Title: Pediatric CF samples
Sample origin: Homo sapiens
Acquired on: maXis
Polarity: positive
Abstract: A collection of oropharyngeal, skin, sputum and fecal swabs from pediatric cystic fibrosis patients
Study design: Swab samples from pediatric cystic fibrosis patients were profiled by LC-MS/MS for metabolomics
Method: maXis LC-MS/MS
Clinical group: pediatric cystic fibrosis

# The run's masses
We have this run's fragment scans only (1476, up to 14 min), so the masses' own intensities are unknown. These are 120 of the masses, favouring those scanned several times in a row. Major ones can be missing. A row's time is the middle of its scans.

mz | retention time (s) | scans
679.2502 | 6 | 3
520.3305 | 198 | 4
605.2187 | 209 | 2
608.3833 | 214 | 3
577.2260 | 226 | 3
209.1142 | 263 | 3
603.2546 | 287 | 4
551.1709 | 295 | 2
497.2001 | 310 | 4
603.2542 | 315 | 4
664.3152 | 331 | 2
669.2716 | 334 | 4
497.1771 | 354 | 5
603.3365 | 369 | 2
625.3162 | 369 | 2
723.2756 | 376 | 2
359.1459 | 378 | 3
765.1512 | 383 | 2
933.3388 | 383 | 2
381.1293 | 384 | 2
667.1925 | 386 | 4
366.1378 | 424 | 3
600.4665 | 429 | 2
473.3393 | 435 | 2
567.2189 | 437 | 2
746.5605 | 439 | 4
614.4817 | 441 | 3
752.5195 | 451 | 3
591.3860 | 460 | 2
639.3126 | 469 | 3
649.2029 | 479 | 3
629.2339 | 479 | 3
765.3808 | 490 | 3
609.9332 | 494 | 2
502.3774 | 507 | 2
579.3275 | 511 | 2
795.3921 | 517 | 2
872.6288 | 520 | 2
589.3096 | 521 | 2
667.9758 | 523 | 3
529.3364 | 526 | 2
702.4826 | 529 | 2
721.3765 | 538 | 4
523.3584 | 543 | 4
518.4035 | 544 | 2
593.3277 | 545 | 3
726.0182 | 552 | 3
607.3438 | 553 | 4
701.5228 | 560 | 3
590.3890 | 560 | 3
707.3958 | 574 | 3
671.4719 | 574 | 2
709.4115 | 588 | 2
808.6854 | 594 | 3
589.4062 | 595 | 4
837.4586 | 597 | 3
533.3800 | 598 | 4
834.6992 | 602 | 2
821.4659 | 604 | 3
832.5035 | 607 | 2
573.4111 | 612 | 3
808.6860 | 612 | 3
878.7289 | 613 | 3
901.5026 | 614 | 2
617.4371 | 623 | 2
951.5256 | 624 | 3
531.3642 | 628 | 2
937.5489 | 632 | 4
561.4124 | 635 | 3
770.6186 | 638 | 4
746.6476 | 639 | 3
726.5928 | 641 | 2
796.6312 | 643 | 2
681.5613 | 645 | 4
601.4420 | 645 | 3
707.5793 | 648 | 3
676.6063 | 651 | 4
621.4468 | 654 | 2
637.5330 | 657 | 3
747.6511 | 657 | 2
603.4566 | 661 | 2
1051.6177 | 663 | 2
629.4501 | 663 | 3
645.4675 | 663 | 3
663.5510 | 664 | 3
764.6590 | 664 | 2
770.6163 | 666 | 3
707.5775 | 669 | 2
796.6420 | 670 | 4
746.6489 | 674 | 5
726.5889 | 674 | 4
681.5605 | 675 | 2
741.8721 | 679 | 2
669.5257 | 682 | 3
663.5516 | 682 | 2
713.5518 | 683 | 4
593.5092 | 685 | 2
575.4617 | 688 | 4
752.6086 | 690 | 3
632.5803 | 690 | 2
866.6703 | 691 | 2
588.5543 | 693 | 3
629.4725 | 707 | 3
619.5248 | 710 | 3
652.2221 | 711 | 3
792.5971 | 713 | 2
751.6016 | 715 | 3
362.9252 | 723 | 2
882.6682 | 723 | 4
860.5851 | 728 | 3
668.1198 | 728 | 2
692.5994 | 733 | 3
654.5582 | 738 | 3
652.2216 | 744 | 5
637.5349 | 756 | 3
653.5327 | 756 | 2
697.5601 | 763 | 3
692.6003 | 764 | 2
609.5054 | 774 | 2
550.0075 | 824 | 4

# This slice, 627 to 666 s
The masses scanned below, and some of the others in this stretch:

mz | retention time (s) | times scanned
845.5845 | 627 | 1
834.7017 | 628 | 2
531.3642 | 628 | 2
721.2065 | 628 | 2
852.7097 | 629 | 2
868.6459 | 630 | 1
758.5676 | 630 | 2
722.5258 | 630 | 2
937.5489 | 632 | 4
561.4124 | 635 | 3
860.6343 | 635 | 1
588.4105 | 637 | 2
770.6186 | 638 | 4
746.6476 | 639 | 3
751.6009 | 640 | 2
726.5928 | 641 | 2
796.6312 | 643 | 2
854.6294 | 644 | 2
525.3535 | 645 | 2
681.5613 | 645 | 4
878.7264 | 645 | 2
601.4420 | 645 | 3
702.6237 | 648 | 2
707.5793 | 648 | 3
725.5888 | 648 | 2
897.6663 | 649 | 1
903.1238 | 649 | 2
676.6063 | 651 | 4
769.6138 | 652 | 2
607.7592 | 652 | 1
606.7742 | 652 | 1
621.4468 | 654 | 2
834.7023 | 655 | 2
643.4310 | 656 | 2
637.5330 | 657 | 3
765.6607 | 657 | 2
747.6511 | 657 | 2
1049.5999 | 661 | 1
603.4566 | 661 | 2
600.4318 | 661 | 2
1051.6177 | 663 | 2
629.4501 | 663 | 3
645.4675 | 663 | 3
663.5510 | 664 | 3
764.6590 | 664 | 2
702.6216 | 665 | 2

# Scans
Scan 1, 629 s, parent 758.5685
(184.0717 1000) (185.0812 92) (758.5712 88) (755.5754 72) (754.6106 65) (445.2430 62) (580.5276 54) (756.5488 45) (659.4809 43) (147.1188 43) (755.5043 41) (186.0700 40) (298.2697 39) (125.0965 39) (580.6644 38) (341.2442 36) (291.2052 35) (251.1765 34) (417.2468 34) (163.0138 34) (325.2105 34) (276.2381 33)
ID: Level 3: PC 34:2 | C42H80NO8P | [M+H]+.
Fragment ions: 185.0812 C9H13O4+; 580.5276 C36H70NO4+ (loss of C6H11O4P); 659.4809 C40H68O5P+; 758.5712 C42H81NO8P+ precursor

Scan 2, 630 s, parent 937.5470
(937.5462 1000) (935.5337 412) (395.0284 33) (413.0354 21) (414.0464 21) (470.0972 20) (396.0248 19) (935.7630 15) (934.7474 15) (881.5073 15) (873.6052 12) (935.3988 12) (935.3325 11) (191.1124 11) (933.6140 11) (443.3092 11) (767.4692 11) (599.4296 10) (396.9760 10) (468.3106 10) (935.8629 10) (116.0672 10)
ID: Ion formula probably C49H78N4NaO12+.

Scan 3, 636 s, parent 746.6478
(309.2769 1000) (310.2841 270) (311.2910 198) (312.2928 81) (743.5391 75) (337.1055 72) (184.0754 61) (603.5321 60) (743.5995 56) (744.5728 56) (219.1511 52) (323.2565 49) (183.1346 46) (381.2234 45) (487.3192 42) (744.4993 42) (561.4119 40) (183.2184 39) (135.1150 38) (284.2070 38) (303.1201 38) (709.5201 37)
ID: Ion formula probably C43H88NO8+. This ion alone may not settle the call. Estimated probability 0.64.
Fragment ions: 184.0754 C12H10NO+; 309.2769 C20H37O2+; 323.2565 C20H35O3+

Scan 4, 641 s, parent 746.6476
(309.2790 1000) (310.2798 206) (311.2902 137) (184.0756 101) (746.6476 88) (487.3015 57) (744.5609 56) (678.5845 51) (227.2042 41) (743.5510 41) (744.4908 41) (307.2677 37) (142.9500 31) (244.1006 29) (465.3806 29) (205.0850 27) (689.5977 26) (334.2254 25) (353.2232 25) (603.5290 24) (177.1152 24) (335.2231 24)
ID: Ion formula probably C43H88NO8+. This ion alone may not settle the call. Estimated probability 0.51.
Fragment ions: 184.0756 C12H10NO+; 309.2790 C20H37O2+; 678.5845 C38H80NO8+ (loss of C5H8); 746.6476 C43H88NO8+ precursor

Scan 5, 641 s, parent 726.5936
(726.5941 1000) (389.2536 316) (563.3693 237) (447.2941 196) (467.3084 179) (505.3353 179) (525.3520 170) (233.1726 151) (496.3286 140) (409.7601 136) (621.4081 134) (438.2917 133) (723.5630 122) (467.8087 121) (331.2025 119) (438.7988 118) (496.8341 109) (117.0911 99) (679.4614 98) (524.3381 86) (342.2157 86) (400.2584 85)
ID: Small ions: 117.0911 C6H13O2+. No formula scored well. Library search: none.

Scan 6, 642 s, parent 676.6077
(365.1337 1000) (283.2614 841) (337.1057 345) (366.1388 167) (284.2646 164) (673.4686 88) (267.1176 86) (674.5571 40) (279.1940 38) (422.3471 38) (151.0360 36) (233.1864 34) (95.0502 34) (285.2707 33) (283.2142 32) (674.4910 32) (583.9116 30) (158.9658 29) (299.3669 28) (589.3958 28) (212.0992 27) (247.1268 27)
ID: Ion formula probably C39H82NO7+.

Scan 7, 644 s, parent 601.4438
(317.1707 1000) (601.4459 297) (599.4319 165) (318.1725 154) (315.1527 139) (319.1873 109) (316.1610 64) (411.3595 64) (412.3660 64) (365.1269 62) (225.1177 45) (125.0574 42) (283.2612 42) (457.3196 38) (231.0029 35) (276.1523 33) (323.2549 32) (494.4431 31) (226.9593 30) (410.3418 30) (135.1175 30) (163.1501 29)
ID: Ion formula probably C37H61O6+. A better scan would help confirm this. Some main peaks are unassigned, so the spectrum may be mixed.

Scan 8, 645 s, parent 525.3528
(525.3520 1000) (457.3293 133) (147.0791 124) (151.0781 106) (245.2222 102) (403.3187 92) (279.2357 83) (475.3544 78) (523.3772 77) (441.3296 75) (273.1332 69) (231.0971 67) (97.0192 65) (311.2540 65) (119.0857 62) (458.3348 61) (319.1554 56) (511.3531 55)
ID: Ion formula probably C31H50NaO5+. A better scan would help confirm this.

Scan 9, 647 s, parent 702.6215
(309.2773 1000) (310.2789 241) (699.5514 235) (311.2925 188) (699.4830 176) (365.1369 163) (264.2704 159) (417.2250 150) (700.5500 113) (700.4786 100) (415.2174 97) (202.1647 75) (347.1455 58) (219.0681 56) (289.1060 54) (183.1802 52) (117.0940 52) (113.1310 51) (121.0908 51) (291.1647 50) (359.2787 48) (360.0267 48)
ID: Ion formula probably C41H84NO7+. This ion alone may not settle the call.

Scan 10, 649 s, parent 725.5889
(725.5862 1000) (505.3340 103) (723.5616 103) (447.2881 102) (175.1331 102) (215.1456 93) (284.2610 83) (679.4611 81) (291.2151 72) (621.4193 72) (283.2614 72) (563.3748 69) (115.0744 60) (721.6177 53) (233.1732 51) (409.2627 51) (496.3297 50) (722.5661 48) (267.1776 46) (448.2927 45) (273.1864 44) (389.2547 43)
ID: Ion formula probably C41H82NaO8+. This ion alone may not settle the call.

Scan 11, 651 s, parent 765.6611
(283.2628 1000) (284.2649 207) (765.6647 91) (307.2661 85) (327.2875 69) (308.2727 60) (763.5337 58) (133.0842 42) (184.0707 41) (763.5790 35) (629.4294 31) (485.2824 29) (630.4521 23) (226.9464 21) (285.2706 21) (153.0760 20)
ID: Ion formula probably C43H90NO9+. The selected precursor is its M+1 isotope peak. Estimated probability 0.63.

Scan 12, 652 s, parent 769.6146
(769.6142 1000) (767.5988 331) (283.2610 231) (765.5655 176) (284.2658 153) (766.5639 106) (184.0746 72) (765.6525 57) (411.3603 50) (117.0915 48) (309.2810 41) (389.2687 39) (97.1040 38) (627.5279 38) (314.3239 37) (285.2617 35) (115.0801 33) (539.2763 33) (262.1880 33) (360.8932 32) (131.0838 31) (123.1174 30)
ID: Ion formula probably C43H86NaO9+. This ion alone may not settle the call.

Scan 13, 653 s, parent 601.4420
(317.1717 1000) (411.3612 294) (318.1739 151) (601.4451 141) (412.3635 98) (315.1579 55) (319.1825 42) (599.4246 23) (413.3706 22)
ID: Ion formula probably C37H61O6+. A better scan would help confirm this.

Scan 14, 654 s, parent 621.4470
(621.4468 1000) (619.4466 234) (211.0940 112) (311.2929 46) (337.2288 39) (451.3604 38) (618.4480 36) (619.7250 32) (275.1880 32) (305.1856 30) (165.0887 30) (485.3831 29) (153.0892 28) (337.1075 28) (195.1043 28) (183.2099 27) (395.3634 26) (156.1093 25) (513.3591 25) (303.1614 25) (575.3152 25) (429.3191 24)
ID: Ion formula probably C38H62NaO5+. This ion alone may not settle the call.

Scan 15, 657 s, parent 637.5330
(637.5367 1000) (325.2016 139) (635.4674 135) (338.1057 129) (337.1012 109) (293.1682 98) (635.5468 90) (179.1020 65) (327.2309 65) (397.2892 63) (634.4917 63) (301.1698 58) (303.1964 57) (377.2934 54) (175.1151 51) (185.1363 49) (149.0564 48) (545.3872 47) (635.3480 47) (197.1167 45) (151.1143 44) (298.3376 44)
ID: Ion formula probably C37H74NaO6+. This ion alone may not settle the call.

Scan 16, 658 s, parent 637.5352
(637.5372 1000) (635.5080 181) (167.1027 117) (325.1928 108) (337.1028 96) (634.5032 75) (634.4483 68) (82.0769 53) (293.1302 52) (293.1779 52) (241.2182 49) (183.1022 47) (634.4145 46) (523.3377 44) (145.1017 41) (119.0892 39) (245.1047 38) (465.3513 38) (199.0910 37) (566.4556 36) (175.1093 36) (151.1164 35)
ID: Ion formula probably C39H73O6+. A better scan would help confirm this.

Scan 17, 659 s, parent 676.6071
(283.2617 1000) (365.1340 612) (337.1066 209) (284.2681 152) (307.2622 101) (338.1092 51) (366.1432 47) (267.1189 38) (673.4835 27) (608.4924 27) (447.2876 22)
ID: [M+NH4]+ of C39H78O7; probably CCCCCCCCCCCCCCCC(=O)OCCOCCOCCOCCOCCOCCCCCCCCCCCCC or a near isomer. Estimated probability 0.72.
Fragment ions: 283.2617 C18H35O2+; 307.2622 C20H35O2+

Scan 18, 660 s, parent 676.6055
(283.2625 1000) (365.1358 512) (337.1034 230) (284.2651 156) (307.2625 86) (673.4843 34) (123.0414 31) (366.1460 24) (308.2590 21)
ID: [M+NH4]+ of C39H78O7; probably CCCCCCCCCCCCCCCC(=O)OCCOCCOCCOCCOCCOCCCCCCCCCCCCC or a near isomer. Estimated probability 0.72.
Fragment ions: 283.2625 C18H35O2+; 307.2625 C20H35O2+

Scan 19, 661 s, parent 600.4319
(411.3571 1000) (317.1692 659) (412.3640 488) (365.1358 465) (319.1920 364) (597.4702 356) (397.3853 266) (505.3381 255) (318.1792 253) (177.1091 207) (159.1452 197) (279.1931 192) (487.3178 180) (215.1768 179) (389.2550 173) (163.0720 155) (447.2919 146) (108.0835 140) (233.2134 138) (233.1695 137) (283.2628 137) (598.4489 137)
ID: No formula scored well. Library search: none.

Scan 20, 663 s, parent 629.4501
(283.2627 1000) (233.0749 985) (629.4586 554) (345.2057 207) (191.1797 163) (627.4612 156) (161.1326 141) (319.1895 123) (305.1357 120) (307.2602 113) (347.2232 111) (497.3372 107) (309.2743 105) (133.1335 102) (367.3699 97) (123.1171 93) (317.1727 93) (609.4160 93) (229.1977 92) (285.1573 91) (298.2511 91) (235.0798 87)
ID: Small ions: 161.1326 C12H17+, 133.1335 C6H17N2O+, 123.1171 C9H15+. No formula scored well. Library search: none.

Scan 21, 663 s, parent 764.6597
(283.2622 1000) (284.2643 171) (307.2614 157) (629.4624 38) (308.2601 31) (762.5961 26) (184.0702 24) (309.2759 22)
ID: Ion formula probably C43H90NO9+. Estimated probability 0.66.
Fragment ions: 283.2622 C18H35O2+; 307.2614 C20H35O2+
Candidates for C43H86O9 [M+NH4]+, with the chance of each: CCCCCCCCCCCCCCCC(=O)OCCOCCOCCOCCOCCOCCOCCOCCCCCCCCCCCCC 48%; other 52%

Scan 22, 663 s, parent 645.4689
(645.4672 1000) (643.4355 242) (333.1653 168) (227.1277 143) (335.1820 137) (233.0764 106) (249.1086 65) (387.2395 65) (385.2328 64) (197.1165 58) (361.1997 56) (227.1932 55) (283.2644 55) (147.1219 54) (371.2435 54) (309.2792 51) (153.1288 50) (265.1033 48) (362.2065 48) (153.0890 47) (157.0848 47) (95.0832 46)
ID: Ion formula probably C37H66NaO7+. Estimated probability 0.52.
Fragment ions: 153.0890 C7H14NaO2+; 157.0848 C8H13O3+; 197.1165 C11H17O3+; 227.1277 C12H19O4+; 249.1086 C12H18NaO4+; 265.1033 C12H18NaO5+; 309.2792 C20H37O2+; 333.1653 C17H26NaO5+; 335.1820 C17H28NaO5+; 362.2065 C19H31NaO5+•; 371.2435 C20H35O6+; 385.2328 C22H34NaO4+; 645.4672 C37H66NaO7+ precursor
Candidates for C37H66O7 [M+Na]+, with the chance of each: Bullatacin, CCCCCCCCCCC(O)C1CCC(C2CCC(C(O)CCCCCCCCCCC(O)CC3=CC(C)OC3=O)O2)O1 23%; Squamocin, CCCCCCC(O)CCCC(O)C1CCC(C2CCC(C(O)CCCCCCCCCCCCC3=CC(C)OC3=O)O2)O1 4%; other 73%

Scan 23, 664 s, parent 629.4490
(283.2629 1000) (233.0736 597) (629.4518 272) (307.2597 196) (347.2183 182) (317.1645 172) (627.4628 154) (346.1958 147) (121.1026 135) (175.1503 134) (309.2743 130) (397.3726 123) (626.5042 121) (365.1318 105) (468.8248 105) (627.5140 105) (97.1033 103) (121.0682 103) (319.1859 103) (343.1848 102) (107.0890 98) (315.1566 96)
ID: No formula scored well. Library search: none.

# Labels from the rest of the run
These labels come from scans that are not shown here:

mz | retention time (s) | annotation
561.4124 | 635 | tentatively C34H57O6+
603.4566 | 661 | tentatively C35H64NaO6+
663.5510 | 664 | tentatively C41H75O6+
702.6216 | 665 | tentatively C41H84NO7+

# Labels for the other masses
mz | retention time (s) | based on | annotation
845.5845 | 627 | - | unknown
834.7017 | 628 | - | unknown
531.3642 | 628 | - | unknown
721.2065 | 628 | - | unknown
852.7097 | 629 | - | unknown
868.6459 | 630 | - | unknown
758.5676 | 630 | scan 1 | PC 34:2, C42H80NO8P [M+H]+
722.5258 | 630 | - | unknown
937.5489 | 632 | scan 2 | tentatively C49H78N4NaO12+
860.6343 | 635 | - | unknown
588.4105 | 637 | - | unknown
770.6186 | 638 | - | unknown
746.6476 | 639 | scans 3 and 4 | tentatively C43H88NO8+
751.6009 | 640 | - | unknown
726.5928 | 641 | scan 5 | unknown
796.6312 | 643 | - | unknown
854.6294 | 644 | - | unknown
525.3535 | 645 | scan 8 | tentatively C31H50NaO5+
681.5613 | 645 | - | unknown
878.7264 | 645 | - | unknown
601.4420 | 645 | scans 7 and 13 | tentatively C37H61O6+ (the spectrum may be mixed)
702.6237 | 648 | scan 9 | tentatively C41H84NO7+
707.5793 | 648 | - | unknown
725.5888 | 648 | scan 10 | tentatively C41H82NaO8+
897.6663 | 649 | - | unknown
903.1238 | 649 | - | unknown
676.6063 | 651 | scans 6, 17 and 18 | likely CCCCCCCCCCCCCCCC(=O)OCCOCCOCCOCCOCCOCCCCCCCCCCCCC or an isomer, C39H78O7 [M+NH4]+, usually a lab contaminant
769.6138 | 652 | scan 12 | tentatively C43H86NaO9+
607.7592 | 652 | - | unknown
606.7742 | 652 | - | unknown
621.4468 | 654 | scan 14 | tentatively C38H62NaO5+
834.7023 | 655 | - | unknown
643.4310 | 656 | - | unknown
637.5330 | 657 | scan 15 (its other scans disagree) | tentatively C37H74NaO6+
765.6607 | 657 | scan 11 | perhaps an isotope peak of C43H90NO9+
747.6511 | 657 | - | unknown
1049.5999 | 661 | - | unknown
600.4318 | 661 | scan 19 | unknown
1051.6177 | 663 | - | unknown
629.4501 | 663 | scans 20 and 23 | unknown
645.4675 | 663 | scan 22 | tentatively C37H66NaO7+
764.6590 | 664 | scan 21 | tentatively C43H90NO9+